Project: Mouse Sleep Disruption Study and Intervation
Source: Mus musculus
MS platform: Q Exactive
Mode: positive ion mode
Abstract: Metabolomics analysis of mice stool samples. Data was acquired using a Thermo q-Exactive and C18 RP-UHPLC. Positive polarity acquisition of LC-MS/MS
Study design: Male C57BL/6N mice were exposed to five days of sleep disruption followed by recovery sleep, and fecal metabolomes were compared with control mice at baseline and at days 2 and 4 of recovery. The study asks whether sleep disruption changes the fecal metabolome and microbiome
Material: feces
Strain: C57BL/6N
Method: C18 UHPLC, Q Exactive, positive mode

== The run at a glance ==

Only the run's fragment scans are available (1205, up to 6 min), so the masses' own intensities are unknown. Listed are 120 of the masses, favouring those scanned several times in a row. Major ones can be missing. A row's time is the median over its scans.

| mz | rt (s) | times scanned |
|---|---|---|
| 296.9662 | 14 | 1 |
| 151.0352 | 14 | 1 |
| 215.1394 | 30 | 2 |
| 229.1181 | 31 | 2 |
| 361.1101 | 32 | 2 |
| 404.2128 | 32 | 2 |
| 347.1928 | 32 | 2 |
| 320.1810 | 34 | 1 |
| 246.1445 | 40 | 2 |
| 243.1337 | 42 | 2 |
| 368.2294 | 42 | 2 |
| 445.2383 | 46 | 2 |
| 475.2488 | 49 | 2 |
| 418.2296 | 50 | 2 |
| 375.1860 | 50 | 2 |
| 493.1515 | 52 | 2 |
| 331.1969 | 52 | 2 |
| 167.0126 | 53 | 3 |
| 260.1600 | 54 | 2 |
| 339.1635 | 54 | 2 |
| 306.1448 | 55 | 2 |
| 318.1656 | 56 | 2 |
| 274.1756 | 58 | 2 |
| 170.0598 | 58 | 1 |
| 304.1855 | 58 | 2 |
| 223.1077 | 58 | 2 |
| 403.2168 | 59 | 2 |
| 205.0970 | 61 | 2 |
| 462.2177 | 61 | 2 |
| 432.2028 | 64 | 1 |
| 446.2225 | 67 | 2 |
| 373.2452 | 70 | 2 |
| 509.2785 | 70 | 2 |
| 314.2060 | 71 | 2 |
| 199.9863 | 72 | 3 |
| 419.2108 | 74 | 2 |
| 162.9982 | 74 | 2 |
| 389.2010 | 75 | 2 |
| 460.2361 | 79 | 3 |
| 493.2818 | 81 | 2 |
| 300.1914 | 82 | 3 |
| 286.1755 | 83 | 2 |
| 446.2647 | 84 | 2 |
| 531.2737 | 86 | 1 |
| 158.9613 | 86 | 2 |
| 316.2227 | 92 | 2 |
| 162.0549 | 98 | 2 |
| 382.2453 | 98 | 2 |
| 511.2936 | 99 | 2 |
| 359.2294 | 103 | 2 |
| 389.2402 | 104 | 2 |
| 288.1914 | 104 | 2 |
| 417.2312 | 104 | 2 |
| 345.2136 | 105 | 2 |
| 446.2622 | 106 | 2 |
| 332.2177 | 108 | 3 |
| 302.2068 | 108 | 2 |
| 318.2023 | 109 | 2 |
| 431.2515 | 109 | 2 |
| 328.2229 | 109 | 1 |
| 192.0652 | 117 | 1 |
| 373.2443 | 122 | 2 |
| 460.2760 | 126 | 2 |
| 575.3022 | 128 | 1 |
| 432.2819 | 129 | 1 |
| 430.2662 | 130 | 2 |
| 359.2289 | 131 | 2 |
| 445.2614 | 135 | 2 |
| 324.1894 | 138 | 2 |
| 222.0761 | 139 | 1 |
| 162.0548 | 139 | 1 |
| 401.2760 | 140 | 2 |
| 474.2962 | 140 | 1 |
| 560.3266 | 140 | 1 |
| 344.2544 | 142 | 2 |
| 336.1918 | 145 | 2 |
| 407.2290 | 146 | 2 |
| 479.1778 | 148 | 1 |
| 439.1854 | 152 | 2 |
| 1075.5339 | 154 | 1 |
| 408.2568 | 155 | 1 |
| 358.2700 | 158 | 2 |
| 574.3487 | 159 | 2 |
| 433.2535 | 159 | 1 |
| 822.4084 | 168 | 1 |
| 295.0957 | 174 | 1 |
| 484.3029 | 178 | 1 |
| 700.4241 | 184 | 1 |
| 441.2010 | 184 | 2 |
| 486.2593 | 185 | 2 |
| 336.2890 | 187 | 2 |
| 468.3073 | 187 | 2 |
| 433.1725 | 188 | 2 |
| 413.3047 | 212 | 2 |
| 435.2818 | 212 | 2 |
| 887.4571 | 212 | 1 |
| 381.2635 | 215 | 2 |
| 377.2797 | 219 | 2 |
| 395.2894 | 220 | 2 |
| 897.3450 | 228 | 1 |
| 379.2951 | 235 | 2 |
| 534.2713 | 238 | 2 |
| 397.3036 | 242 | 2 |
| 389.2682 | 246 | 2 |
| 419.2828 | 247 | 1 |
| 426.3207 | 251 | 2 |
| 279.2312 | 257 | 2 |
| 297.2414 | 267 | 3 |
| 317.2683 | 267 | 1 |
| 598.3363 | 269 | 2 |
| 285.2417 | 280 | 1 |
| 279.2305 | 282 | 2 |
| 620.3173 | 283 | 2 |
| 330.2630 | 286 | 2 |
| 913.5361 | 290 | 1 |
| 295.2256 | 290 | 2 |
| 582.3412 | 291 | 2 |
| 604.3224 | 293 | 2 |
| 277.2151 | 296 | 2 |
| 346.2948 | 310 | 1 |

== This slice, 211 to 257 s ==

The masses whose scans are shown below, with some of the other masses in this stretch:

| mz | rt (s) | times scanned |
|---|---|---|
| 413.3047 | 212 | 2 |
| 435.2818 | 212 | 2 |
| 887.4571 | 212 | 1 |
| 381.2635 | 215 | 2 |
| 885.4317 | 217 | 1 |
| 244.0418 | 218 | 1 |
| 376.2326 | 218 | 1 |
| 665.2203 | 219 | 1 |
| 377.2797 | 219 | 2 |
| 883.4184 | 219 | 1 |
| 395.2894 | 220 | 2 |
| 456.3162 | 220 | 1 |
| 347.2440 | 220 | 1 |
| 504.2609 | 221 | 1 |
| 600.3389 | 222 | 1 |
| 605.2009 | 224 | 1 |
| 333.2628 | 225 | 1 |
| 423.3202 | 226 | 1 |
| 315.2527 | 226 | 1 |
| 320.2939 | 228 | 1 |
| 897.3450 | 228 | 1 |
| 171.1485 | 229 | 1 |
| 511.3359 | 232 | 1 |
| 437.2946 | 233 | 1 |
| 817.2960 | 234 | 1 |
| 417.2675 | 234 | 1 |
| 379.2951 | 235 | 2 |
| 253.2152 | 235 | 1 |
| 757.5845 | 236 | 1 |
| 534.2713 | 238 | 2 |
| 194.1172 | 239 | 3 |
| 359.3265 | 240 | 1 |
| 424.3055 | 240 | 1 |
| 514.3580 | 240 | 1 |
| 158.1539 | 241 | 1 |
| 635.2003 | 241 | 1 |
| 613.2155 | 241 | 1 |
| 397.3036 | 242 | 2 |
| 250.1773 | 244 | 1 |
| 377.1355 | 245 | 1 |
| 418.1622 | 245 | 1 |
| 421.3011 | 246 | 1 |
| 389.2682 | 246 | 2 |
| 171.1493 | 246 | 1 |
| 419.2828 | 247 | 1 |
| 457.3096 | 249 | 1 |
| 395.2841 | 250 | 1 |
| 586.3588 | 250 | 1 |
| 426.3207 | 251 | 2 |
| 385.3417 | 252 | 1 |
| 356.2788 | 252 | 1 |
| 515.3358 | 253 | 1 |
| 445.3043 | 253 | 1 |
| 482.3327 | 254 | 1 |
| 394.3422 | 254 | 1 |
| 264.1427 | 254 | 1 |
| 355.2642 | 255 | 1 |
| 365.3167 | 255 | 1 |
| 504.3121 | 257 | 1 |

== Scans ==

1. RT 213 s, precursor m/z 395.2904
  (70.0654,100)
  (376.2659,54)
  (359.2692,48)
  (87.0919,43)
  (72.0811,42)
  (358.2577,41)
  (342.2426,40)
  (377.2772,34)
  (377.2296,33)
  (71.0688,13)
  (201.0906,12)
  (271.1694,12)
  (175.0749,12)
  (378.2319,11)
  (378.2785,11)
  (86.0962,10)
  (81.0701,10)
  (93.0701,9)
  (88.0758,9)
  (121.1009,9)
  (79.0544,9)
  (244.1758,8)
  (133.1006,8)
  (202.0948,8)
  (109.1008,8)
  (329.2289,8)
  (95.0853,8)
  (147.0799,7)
Best ion formula, uncertain: C22H39N2O4+. Estimated probability 0.82.
Chance of each structure for C22H38N2O4 [M+H]+:
CN(C)CCOC(=O)CC12CC3CC(C1)CC(CC(=O)OCCN(C)C)(C3)C2 0.14
CCCCCCCCCCCC(=O)N1CCCC1C(=O)N1CCCC1C(=O)O 0.03
other 0.83
Peak assignments:
70.0654: C4H8N+
72.0811: C4H10N+
79.0544: C6H7+
81.0701: C6H9+
86.0962: C5H12N+
87.0919: C4H11N2+
88.0758: C4H10NO+
93.0701: C7H9+
95.0853: C7H11+
109.1008: C8H13+
121.1009: C9H13+
133.1006: C10H13+
147.0799: C10H11O+
175.0749: C11H11O2+
201.0906: C13H13O2+
342.2426: C22H32NO2+ loss of 2 H2O + NH3
359.2692: C22H35N2O2+ loss of 2 H2O

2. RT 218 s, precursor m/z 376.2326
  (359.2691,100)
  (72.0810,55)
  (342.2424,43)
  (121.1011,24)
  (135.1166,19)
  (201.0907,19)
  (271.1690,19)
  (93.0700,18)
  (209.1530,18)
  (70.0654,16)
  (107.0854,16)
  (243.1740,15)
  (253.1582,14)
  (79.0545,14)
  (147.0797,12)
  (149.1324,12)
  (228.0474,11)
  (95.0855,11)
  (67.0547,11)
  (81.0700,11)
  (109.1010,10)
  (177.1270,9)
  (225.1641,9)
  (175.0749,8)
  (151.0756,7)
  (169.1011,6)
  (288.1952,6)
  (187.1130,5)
By mass alone: 169.1011 C13H13+, 149.1324 C11H17+, 135.1166 C10H15+, 121.1011 C9H13+, 109.1010 C8H13+, 107.0854 C8H11+, 95.0855 C7H11+, 93.0700 C7H9+, 81.0700 C6H9+, 79.0545 C6H7+, 72.0810 C4H10N+, 70.0654 C4H8N+, 67.0547 C5H7+.

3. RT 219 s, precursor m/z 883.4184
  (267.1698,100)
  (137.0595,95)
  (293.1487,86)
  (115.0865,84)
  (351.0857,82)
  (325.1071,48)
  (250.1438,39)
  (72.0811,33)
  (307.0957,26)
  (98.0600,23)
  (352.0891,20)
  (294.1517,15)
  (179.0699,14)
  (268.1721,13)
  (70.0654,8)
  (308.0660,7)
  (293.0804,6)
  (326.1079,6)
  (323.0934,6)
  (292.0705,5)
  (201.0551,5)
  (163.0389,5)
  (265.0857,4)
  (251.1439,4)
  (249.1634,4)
By mass alone: 115.0865 C5H11N2O+, 98.0600 C5H8NO+, 72.0811 C4H10N+, 70.0654 C4H8N+.

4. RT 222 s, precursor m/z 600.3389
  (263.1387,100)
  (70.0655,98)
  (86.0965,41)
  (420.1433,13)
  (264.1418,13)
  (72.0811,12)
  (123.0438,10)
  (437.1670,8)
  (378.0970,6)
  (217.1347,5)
Best ion formula, uncertain: C31H46N5O7+. Estimated probability 0.66.
Peak assignments:
70.0655: C4H8N+
72.0811: C4H10N+
86.0965: C5H12N+
123.0438: C7H7O2+
263.1387: C14H19N2O3+

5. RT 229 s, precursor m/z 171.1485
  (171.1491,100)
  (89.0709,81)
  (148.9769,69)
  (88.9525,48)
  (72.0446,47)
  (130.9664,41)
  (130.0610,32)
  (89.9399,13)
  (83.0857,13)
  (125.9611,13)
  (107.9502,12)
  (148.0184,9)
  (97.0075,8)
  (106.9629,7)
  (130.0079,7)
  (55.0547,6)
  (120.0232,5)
Ion C9H19N2O+, likely [M+H]+ of C9H18N2O; structure open.

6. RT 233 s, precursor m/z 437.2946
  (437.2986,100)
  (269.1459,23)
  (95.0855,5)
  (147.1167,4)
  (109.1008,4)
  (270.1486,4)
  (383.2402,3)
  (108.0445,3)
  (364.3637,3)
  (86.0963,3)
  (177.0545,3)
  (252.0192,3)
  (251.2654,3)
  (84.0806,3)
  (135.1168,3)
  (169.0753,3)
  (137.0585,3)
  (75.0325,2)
By mass alone: 147.1167 C11H15+, 135.1168 C10H15+, 109.1008 C8H13+, 108.0445 C6H6NO+, 95.0855 C7H11+, 86.0963 C5H12N+, 84.0806 C5H10N+.

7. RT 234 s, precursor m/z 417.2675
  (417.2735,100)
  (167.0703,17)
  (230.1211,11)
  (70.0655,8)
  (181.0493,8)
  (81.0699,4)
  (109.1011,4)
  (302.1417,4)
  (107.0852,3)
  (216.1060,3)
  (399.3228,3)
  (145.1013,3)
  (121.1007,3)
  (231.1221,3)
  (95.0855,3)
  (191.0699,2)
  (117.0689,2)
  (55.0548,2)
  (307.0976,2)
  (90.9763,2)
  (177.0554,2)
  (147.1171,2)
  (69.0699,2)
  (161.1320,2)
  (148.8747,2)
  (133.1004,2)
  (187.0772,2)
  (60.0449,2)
By mass alone: 161.1320 C12H17+, 147.1171 C11H15+, 145.1013 C11H13+, 133.1004 C10H13+, 121.1007 C9H13+, 109.1011 C8H13+, 107.0852 C8H11+, 95.0855 C7H11+, 81.0699 C6H9+, 70.0655 C4H8N+, 69.0699 C5H9+, 60.0449 C2H6NO+, 55.0548 C4H7+.

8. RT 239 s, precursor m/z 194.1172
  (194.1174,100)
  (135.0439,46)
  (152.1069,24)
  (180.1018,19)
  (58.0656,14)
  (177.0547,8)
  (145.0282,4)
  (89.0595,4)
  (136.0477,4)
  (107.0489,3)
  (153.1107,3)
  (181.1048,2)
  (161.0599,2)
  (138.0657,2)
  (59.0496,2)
Ion C11H16NO2+, likely [M+H]+ of C11H15NO2; structure open. Estimated probability 0.79.
Peak assignments:
58.0656: C3H8N+
59.0496: C3H7O+
107.0489: C7H7O+ loss of C4H9NO
135.0439: C8H7O2+ loss of C3H9N
152.1069: C9H14NO+ loss of C2H2O
180.1018: C10H14NO2+ loss of CH2
194.1174: C11H16NO2+ precursor

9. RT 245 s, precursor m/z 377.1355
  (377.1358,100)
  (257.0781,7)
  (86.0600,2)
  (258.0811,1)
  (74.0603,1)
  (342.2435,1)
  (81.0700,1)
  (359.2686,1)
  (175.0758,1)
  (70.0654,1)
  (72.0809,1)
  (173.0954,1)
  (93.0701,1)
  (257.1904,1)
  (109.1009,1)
Tentatively isoxanthohumol, COc1cc(O)c(CC=C(C)C)c2c1C(=O)CC(c1ccc(O)cc1)O2 (C21H22O5, [M+Na]+). This scan alone may not settle the call. Estimated probability 0.52.
Chance of each structure for C21H22O5 [M+Na]+:
isoxanthohumol, COc1cc(O)c(CC=C(C)C)c2c1C(=O)CC(c1ccc(O)cc1)O2 0.52
6-Methyl-8-prenylnaringenin, CC(C)=CCc1c(O)c(C)c(O)c2c1OC(c1ccc(O)cc1)CC2=O 0.05
other 0.43
Peak assignments:
81.0700: C6H9+
93.0701: C7H9+
109.1009: C8H13+
173.0954: C12H13O+
175.0758: C11H11O2+
257.0781: C13H14NaO4+
377.1358: C21H22NaO5+ precursor

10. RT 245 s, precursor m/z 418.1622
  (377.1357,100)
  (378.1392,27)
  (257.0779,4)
Best ion formula, uncertain: C23H25NNaO5+. This ion alone may not settle the call. Estimated probability 0.65.
Peak assignments:
257.0779: C13H14NaO4+
377.1357: C21H22NaO5+ loss of C2H3N

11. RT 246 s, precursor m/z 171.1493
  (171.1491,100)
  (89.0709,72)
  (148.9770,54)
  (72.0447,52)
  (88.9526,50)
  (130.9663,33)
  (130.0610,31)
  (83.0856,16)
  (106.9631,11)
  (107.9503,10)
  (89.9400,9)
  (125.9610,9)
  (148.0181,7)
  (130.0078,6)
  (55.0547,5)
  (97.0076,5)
Ion C9H19N2O+, likely [M+H]+ of C9H18N2O; structure open.

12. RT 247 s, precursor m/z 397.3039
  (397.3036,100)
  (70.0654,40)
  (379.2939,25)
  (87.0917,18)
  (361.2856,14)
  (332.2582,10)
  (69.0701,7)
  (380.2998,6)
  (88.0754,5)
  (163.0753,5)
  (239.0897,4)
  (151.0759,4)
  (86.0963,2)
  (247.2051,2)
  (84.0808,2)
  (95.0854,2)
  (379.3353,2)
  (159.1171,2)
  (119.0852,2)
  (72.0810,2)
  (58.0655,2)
Best ion formula, uncertain: C22H41N2O4+. Estimated probability 0.73.
Peak assignments:
58.0655: C3H8N+
69.0701: C5H9+
70.0654: C4H8N+
72.0810: C4H10N+
84.0808: C5H10N+
86.0963: C5H12N+
87.0917: C4H11N2+
88.0754: C4H10NO+
95.0854: C7H11+
119.0852: C9H11+
151.0759: C9H11O2+
159.1171: C12H15+
163.0753: C10H11O2+
247.2051: C17H27O+
332.2582: C21H34NO2+
361.2856: C22H37N2O2+ loss of 2 H2O
379.2939: C22H39N2O3+ loss of H2O
397.3036: C22H41N2O4+ precursor

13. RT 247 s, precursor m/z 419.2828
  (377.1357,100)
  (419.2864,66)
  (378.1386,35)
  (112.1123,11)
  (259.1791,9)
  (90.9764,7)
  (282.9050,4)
Best ion formula, uncertain: C21H40NO7+. The selected precursor is its M+1 isotope peak.

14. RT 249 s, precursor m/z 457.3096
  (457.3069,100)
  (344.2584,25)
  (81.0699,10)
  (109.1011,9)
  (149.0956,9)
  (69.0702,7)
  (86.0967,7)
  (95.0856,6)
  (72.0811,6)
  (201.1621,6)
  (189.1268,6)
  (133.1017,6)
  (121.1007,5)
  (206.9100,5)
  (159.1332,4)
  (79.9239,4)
By mass alone: 133.1017 C10H13+, 121.1007 C9H13+, 109.1011 C8H13+, 95.0856 C7H11+, 86.0967 C5H12N+, 81.0699 C6H9+, 72.0811 C4H10N+, 69.0702 C5H9+. Formula candidates: C24H45N2O4S+, score 0.21.

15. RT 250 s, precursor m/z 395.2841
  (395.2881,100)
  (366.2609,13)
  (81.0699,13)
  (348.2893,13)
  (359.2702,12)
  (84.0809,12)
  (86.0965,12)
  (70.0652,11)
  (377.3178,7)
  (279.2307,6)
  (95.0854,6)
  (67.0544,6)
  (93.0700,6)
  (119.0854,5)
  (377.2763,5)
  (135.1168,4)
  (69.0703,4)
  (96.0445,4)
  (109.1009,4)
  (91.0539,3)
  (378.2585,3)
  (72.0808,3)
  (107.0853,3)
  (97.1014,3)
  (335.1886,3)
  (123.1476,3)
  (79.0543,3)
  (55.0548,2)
Precursor loses NH3 to 378.2585. By mass alone: 135.1168 C10H15+, 119.0854 C9H11+, 109.1009 C8H13+, 107.0853 C8H11+, 97.1014 C7H13+, 96.0445 C5H6NO+, 95.0854 C7H11+, 93.0700 C7H9+, 91.0539 C7H7+, 86.0965 C5H12N+, 84.0809 C5H10N+, 81.0699 C6H9+, 79.0543 C6H7+, 72.0808 C4H10N+, 70.0652 C4H8N+, 69.0703 C5H9+, 67.0544 C5H7+, 55.0548 C4H7+.

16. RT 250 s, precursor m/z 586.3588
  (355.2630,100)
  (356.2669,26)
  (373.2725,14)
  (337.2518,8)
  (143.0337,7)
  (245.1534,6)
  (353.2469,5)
Ion C30H52NO10+, likely [M+NH4]+ of C30H48O10; structure open. Much of the strong signal is not assigned to this ion.

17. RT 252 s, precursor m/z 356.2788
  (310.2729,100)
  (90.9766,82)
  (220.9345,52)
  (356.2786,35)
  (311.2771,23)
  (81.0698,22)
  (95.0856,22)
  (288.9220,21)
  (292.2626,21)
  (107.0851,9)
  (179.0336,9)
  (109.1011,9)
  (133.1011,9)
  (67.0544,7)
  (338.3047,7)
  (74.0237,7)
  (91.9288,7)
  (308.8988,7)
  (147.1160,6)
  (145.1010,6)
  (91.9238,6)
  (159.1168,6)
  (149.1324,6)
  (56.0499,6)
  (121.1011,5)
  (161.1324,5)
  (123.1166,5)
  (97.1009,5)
Ion formula C20H38NO4+; adduct and structure open.

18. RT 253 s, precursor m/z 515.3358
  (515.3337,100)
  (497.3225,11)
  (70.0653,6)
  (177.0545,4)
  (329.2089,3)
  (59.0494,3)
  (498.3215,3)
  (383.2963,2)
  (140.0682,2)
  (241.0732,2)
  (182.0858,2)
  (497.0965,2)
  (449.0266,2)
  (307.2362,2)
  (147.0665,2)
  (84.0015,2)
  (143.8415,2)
By mass alone: 70.0653 C4H8N+, 59.0494 C3H7O+.

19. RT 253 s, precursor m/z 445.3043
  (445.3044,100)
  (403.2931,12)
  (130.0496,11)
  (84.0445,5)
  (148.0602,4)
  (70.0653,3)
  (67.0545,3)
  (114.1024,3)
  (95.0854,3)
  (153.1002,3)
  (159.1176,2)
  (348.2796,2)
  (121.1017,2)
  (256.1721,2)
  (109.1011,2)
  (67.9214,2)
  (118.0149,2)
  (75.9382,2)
Best ion formula, uncertain: C24H42N2NaO4+. This ion alone may not settle the call. Estimated probability 0.74.
Peak assignments:
67.0545: C5H7+
70.0653: C4H8N+
84.0445: C4H6NO+
95.0854: C7H11+
109.1011: C8H13+
121.1017: C9H13+
130.0496: C5H8NO3+
148.0602: C5H10NO4+
153.1002: C6H14N2NaO+
159.1176: C12H15+
403.2931: C22H40N2NaO3+ loss of C2H2O
445.3044: C24H42N2NaO4+ precursor

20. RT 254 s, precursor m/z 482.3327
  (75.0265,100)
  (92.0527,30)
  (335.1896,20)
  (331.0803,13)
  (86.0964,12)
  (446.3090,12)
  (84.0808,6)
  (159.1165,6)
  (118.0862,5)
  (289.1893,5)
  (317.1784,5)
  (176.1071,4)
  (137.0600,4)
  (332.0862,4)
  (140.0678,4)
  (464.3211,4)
Tentatively CSCCNC(=O)CCC(C)C1CCC2C3C(O)C(O)C4CC(O)CCC4(C)C3CCC12C (C27H47NO4S, [M+H]+). Estimated probability 0.64. Class: Steroids and steroid derivatives.
Chance of each structure for C27H47NO4S [M+H]+:
CSCCNC(=O)CCC(C)C1CCC2C3C(O)C(O)C4CC(O)CCC4(C)C3CCC12C 0.64
CSCCNC(=O)CCC(C)C1CCC2C3C(O)CC4CC(O)CCC4(C)C3CC(O)C12C 0.06
other 0.30
Peak assignments:
75.0265: C3H7S+
84.0808: C5H10N+
86.0964: C5H12N+
92.0527: C3H10NS+
118.0862: C5H12NO2+
137.0600: C8H9O2+
159.1165: C12H15+
176.1071: C11H14NO+
317.1784: C16H29O4S+
335.1896: C19H29NO2S+•
446.3090: C27H44NO2S+ loss of 2 H2O
464.3211: C27H46NO3S+ loss of H2O

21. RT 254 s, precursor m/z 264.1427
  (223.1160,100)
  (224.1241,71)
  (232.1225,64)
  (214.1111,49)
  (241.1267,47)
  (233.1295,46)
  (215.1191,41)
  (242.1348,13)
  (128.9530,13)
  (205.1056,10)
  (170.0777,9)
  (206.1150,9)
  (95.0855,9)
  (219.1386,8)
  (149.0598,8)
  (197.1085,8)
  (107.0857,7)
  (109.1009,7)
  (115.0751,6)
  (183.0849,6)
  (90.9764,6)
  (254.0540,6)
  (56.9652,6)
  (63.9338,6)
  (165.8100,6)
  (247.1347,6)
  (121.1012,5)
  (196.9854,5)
Best ion formula, uncertain: C11H22NO6+. This spectrum alone may not be enough to confirm it. Much of the strong signal is not assigned to this ion.

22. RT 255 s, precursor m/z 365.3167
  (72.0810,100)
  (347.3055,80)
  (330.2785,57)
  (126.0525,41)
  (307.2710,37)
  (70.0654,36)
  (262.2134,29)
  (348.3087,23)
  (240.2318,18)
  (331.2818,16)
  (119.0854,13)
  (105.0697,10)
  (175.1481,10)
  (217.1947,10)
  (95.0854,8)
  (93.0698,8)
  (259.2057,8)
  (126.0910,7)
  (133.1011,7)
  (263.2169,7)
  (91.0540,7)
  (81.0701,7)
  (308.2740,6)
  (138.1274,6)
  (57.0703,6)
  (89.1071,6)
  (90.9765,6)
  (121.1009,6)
Tentatively the lipid FA 18:3;O amide of putrescine (C22H40N2O2, [M+H]+). This scan alone may not settle the call. Estimated probability 0.72.
Peak assignments:
57.0703: C4H9+
70.0654: C4H8N+
72.0810: C4H10N+
81.0701: C6H9+
89.1071: C4H13N2+
91.0540: C7H7+
93.0698: C7H9+
95.0854: C7H11+
105.0697: C8H9+
119.0854: C9H11+
121.1009: C9H13+
126.0910: C7H12NO+
133.1011: C10H13+
138.1274: C9H16N+
175.1481: C13H19+
217.1947: C16H25+
240.2318: C15H30NO+
330.2785: C22H36NO+ loss of H2O + NH3
347.3055: C22H39N2O+ loss of H2O

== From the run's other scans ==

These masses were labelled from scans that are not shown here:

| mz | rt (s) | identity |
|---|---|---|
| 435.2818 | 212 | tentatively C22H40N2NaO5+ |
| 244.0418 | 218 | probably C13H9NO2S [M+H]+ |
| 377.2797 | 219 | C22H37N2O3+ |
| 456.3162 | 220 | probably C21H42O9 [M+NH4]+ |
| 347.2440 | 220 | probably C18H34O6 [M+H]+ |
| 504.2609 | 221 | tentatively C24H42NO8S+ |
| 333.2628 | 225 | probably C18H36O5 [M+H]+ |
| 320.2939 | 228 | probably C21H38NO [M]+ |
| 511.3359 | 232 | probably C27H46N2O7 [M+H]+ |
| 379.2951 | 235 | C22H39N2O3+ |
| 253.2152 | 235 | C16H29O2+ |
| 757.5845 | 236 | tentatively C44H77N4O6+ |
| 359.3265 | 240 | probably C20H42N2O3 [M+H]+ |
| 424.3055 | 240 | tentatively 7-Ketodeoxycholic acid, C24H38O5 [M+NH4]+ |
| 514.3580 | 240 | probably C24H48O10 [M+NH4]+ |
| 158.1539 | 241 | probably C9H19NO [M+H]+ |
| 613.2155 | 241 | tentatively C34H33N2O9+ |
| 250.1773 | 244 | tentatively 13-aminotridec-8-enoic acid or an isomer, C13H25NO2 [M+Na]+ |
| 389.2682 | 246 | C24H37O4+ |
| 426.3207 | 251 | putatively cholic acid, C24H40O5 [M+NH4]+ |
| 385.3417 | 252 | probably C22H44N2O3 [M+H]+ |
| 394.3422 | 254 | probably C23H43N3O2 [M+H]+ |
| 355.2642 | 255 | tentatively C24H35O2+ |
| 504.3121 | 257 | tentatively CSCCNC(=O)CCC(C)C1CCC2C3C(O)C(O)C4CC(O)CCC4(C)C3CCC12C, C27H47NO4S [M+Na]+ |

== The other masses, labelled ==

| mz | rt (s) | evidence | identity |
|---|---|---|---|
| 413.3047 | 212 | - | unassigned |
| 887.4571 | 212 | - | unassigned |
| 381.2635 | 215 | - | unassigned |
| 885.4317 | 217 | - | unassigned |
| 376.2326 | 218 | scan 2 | unassigned |
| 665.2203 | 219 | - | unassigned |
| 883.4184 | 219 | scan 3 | unassigned |
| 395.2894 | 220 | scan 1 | tentatively C22H39N2O4+ |
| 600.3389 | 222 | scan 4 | tentatively C31H46N5O7+ |
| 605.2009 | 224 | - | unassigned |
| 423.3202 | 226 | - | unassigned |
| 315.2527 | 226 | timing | probably [M+H-H2O]+ of the molecule that gives 333.2628 (C18H36O5) |
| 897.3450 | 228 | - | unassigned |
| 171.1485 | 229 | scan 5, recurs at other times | probably C9H18N2O [M+H]+ (perhaps background, or a peak's tail) |
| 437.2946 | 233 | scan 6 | unassigned |
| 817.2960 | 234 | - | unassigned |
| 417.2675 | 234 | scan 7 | unassigned |
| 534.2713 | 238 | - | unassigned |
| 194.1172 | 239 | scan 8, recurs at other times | probably C11H15NO2 [M+H]+ (perhaps background, or a peak's tail) |
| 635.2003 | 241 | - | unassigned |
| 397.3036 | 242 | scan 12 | tentatively C22H41N2O4+ |
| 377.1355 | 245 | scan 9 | tentatively isoxanthohumol, C21H22O5 [M+Na]+ |
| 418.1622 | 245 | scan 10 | tentatively C23H25NNaO5+ |
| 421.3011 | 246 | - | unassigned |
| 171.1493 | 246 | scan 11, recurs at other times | probably C9H18N2O [M+H]+ (perhaps background, or a peak's tail) |
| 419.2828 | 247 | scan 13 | perhaps an isotope peak of C21H40NO7+ |
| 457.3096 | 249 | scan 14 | unassigned |
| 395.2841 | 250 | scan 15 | unassigned |
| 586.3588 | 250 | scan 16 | probably C30H48O10 [M+NH4]+ (the spectrum may be mixed) |
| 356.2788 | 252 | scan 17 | probably C20H38NO4+ |
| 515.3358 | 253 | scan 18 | unassigned |
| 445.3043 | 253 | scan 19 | tentatively C24H42N2NaO4+ |
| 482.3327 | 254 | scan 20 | tentatively CSCCNC(=O)CCC(C)C1CCC2C3C(O)C(O)C4CC(O)CCC4(C)C3CCC12C, C27H47NO4S [M+H]+ |
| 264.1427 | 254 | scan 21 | tentatively C11H22NO6+ (the spectrum may be mixed) |
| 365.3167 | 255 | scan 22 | tentatively FA 18:3;O amide of putrescine, C22H40N2O2 [M+H]+ |

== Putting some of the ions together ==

- At 225 s, 2 masses probably come from one molecule, C18H36O5: 333.2628 [M+H]+ and 315.2527 [M+H-H2O]+.